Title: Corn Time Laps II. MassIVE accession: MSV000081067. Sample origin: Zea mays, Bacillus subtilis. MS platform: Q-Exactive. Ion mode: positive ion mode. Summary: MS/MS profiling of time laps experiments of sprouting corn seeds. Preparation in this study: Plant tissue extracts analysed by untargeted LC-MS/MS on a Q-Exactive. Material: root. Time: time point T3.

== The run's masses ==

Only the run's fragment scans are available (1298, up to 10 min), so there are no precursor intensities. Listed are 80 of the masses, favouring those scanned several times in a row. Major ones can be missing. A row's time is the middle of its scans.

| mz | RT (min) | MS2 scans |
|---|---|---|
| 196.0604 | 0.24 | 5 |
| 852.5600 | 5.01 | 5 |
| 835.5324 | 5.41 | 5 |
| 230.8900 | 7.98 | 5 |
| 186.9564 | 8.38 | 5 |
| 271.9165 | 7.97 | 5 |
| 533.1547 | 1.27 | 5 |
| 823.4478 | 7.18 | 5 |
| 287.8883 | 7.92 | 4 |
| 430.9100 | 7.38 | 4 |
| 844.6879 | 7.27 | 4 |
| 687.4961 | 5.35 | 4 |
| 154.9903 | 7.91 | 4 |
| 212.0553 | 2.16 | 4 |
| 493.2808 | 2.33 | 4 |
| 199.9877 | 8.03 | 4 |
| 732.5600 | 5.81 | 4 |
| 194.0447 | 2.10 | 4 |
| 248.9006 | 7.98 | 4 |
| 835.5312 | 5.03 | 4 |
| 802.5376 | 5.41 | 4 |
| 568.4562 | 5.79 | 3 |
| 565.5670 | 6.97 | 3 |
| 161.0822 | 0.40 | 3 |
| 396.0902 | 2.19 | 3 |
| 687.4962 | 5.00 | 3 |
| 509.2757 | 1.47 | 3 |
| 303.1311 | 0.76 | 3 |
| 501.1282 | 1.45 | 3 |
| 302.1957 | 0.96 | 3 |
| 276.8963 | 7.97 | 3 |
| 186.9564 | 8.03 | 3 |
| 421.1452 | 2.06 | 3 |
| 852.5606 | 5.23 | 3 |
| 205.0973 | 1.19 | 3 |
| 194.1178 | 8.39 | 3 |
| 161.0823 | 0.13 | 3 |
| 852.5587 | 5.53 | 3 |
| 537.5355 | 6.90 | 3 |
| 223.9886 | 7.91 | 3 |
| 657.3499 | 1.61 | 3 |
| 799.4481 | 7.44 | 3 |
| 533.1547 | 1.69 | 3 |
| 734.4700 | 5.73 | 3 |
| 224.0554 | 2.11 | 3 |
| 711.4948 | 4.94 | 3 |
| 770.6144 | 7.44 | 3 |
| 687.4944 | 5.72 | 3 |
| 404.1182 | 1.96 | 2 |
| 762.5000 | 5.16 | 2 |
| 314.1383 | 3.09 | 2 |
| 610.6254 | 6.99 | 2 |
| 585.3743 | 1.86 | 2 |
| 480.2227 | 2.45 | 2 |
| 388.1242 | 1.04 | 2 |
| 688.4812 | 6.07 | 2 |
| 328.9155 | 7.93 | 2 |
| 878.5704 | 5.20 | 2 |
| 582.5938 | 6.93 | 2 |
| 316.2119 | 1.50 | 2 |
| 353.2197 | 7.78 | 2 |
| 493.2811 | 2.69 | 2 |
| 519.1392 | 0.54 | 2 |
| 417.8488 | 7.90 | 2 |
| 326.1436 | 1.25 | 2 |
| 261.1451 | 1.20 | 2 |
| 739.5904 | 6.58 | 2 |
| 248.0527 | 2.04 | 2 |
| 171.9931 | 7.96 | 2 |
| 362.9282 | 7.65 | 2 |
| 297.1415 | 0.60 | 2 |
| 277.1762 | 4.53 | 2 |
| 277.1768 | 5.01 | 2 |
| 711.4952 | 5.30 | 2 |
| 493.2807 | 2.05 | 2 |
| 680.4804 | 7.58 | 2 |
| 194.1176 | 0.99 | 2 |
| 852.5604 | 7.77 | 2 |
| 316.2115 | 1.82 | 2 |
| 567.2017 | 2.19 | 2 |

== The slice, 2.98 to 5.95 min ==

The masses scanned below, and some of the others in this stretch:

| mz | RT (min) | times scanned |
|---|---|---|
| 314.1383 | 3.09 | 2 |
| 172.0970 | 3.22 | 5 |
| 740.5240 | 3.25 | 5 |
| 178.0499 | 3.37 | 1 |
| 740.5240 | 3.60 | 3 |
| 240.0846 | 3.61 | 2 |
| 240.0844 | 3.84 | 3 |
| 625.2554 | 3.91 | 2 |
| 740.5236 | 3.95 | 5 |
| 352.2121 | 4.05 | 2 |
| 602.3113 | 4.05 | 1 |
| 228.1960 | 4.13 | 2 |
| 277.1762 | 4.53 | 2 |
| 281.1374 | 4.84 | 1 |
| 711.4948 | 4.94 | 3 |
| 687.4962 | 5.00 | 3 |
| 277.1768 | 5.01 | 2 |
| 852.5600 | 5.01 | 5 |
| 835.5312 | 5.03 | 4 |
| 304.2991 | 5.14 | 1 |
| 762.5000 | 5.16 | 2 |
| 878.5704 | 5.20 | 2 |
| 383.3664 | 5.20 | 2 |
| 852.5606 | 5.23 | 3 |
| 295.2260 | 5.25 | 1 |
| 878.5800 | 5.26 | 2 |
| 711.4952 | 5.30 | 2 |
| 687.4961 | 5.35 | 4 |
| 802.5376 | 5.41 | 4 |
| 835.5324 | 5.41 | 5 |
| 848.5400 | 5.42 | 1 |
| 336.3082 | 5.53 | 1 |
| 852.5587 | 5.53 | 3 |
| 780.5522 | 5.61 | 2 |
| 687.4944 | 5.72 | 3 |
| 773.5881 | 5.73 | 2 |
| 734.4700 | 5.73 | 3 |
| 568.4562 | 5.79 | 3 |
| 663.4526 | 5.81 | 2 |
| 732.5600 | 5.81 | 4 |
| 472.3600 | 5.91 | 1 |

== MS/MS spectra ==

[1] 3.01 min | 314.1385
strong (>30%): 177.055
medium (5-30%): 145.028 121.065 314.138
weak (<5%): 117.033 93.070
Level 2: feruloyltyramine | C18H19NO4 | [M+H]+ | COc1cc(C=CC(=O)NCCc2ccc(O)cc2)ccc1O. Belongs to Benzenoids > Phenols.
Assigned peaks: m/z 314.138 precursor; m/z 177.055 C10H9O3+ feruloyl acylium; m/z 145.028 C9H5O2+; m/z 121.065 C8H9O+; m/z 117.033 C8H5O+; m/z 93.070 C7H9+

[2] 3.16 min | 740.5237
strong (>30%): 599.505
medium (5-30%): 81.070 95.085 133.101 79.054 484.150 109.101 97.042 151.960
phosphatidylethanolamine; PE 36:4; C41H74NO8P; [M+H]+.
Assigned peaks: m/z 599.505 C39H67O4+; m/z 133.101 C10H13+; m/z 109.101 C8H13+; m/z 95.085 C7H11+; m/z 81.070 C6H9+; m/z 79.054 C6H7+

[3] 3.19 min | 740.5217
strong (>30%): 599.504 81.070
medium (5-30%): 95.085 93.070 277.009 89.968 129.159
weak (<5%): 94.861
phosphatidylethanolamine; PE 36:4; C41H74NO8P; [M+H]+.
Assigned peaks: m/z 599.504 C39H67O4+; m/z 95.085 C7H11+; m/z 93.070 C7H9+; m/z 81.070 C6H9+

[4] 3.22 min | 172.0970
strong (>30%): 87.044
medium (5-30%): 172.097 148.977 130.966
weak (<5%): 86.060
The ion is C8H14NO3+. Possibly formed in the source.
Assigned peaks: m/z 172.097 precursor; m/z 87.044 C4H7O2+ (loss of C4H7NO)

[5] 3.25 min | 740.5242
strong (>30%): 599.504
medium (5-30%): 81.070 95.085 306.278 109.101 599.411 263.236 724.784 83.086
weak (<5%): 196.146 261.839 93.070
Lipid: PE 36:4 (C41H74NO8P, [M+H]+).
Assigned peaks: m/z 599.504 C39H67O4+; m/z 306.278 C20H36NO+; m/z 263.236 C18H31O+; m/z 109.101 C8H13+; m/z 95.085 C7H11+; m/z 83.086 C6H11+; m/z 81.070 C6H9+

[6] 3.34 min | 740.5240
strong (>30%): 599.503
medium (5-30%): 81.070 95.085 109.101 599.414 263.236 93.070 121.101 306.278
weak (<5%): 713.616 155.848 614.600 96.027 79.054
Lipid: PE 36:4 (C41H74NO8P, [M+H]+).
Assigned peaks: m/z 599.503 C39H67O4+; m/z 306.278 C20H36NO+; m/z 263.236 C18H31O+; m/z 121.101 C9H13+; m/z 109.101 C8H13+; m/z 95.085 C7H11+; m/z 93.070 C7H9+; m/z 81.070 C6H9+

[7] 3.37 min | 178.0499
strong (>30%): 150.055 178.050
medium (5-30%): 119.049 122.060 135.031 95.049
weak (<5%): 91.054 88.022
C9H8NO3+; most likely C9H7NO3 as [M+H]+. No structure assigned.
Candidates for C9H7NO3 [M+H]+, with the chance of each: 5-Methoxyisatin, COc1ccc2c(c1)C(=O)C(=O)N2 0.18; none of these 0.82
Assigned peaks: m/z 178.050 precursor; m/z 150.055 C8H8NO2+ (loss of CO); m/z 122.060 C7H8NO+ (loss of C2O2); m/z 119.049 C8H7O+ (loss of CHNO2); m/z 95.049 C6H7O+ (loss of C3HNO2)

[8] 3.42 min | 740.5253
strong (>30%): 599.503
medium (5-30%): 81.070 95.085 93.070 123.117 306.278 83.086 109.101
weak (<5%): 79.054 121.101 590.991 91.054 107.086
PE 36:4, C41H74NO8P, [M+H]+; phosphatidylethanolamine by its class-specific fragments.
Assigned peaks: m/z 599.503 C39H67O4+; m/z 306.278 C20H36NO+; m/z 123.117 C9H15+; m/z 121.101 C9H13+; m/z 109.101 C8H13+; m/z 95.085 C7H11+; m/z 93.070 C7H9+; m/z 83.086 C6H11+; m/z 81.070 C6H9+; m/z 79.054 C6H7+

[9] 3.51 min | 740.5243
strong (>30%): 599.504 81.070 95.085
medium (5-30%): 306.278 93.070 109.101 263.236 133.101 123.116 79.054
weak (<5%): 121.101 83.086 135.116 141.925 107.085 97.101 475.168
PE 36:4, C41H74NO8P, [M+H]+; phosphatidylethanolamine by its class-specific fragments.
Assigned peaks: m/z 599.504 C39H67O4+; m/z 306.278 C20H36NO+; m/z 263.236 C18H31O+; m/z 133.101 C10H13+; m/z 123.116 C9H15+; m/z 121.101 C9H13+; m/z 109.101 C8H13+; m/z 95.085 C7H11+; m/z 93.070 C7H9+; m/z 81.070 C6H9+; m/z 79.054 C6H7+

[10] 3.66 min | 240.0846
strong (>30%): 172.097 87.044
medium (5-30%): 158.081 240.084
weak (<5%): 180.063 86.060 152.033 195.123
C9H15NNaO5+; most likely C9H15NO5 as [M+Na]+. No structure assigned. This ion alone may not settle the call.
Assigned peaks: m/z 240.084 precursor; m/z 172.097 C8H14NO3+ (loss of CHNaO2); m/z 158.081 C7H12NO3+ (loss of C2H3NaO2); m/z 87.044 C4H7O2+

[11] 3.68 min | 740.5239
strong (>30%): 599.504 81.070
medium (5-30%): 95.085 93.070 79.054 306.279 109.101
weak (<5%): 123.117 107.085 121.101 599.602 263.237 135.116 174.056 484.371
[M+H]+ of PE 36:4, C41H74NO8P (rule-based lipid annotation).
Assigned peaks: m/z 599.504 C39H67O4+; m/z 306.279 C20H36NO+; m/z 123.117 C9H15+; m/z 109.101 C8H13+; m/z 107.085 C8H11+; m/z 95.085 C7H11+; m/z 93.070 C7H9+; m/z 81.070 C6H9+; m/z 79.054 C6H7+

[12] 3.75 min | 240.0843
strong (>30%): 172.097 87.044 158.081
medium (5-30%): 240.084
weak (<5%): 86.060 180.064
C9H15NNaO5+; most likely C9H15NO5 as [M+Na]+. No structure assigned. Class: Carboxylic acids and derivatives. This ion alone may not settle the call.
Assigned peaks: m/z 240.084 precursor; m/z 172.097 C8H14NO3+ (loss of CHNaO2); m/z 158.081 C7H12NO3+ (loss of C2H3NaO2); m/z 87.044 C4H7O2+

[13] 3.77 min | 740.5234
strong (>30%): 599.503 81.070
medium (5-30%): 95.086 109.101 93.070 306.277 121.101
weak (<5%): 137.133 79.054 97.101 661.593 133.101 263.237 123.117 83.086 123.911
phosphatidylethanolamine; PE 36:4; C41H74NO8P; [M+H]+.
Assigned peaks: m/z 599.503 C39H67O4+; m/z 121.101 C9H13+; m/z 109.101 C8H13+; m/z 95.086 C7H11+; m/z 93.070 C7H9+; m/z 81.070 C6H9+

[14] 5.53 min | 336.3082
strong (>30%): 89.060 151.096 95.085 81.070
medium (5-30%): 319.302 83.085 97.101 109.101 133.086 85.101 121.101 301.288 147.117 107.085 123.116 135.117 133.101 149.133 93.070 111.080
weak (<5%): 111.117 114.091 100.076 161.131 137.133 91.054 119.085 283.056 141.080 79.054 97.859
Low-mass fragments fit 135.117 C10H15+, 133.101 C10H13+, 123.116 C9H15+, 121.101 C9H13+, 109.101 C8H13+, 107.085 C8H11+, 97.101 C7H13+, 95.085 C7H11+, 93.070 C7H9+, 89.060 C4H9O2+, 85.101 C6H13+, 83.085 C6H11+, 81.070 C6H9+. Often a marker: 89.060 (polyethylene glycol unit); isomers are possible. No confident formula. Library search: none.

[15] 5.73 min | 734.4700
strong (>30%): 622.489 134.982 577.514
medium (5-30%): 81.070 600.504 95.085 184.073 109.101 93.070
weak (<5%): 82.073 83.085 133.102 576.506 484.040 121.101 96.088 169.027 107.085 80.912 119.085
Low-mass fragments fit 109.101 C8H13+, 95.085 C7H11+, 93.070 C7H9+, 81.070 C6H9+. No confident formula. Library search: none.

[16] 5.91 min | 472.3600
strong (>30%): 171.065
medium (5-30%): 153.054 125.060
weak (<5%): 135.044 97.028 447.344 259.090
C26H50NO6+; most likely C26H46O6 as [M+NH4]+. No structure assigned.
Assigned peaks: m/z 171.065 C8H11O4+; m/z 153.054 C8H9O3+; m/z 125.060 C7H9O2+

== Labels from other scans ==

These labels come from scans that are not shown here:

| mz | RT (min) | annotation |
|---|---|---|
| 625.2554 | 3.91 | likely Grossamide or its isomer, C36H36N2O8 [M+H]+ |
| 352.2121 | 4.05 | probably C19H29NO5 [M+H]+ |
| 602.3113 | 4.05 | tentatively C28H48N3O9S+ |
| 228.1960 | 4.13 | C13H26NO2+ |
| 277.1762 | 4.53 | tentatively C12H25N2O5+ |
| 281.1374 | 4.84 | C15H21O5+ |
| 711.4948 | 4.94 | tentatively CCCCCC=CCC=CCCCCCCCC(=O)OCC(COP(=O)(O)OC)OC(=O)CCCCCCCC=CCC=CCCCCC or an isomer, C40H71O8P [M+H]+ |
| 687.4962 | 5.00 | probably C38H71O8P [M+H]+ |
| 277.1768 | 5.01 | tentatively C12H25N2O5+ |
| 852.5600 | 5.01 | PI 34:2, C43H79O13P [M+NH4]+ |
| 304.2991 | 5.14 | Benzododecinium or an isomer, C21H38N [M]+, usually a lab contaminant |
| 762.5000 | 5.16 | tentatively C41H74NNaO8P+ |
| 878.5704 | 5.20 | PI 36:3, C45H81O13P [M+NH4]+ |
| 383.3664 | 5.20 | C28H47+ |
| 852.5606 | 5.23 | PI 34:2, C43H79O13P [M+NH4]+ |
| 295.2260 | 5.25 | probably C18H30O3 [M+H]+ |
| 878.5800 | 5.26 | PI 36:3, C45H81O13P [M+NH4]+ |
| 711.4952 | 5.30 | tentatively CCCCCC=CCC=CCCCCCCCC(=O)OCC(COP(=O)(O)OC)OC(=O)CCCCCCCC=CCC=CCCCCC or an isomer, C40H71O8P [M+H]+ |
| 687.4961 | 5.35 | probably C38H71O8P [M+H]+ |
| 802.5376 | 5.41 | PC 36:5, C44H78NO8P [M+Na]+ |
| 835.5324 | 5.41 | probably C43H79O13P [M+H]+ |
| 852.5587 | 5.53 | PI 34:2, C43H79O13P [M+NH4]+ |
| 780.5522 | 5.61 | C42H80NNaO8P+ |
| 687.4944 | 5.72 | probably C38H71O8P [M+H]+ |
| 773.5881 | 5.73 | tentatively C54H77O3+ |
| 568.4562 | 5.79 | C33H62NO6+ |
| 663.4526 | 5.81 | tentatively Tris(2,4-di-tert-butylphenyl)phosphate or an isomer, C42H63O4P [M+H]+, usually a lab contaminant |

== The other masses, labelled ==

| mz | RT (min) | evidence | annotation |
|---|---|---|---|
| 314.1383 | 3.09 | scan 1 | putatively feruloyltyramine, C18H19NO4 [M+H]+ |
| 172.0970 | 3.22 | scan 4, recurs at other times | probably C8H14NO3+ (perhaps background, or a peak's tail) |
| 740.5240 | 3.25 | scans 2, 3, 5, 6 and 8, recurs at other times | PE 36:4, C41H74NO8P [M+H]+ (perhaps background, or a peak's tail) |
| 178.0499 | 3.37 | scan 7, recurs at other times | probably C9H7NO3 [M+H]+ (perhaps background, or a peak's tail) |
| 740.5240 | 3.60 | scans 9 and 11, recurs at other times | PE 36:4, C41H74NO8P [M+H]+ (perhaps background, or a peak's tail) |
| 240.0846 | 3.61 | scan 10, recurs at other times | probably C9H15NO5 [M+Na]+ (perhaps background, or a peak's tail) |
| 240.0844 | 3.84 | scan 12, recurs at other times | probably C9H15NO5 [M+Na]+ (perhaps background, or a peak's tail) |
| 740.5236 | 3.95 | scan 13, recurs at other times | PE 36:4, C41H74NO8P [M+H]+ (perhaps background, or a peak's tail) |
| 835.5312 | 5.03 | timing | probably [M+H]+ of the molecule that gives 852.5600 (PI 34:2) |
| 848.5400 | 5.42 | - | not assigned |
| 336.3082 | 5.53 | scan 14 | not assigned |
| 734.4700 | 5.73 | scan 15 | not assigned |
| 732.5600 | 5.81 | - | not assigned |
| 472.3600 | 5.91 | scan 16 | probably C26H46O6 [M+NH4]+ |

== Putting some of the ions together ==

- At 5.01 min, 2 masses probably come from one molecule, PI 34:2 (C43H79O13P): 852.5600 [M+NH4]+ and 835.5312 [M+H]+.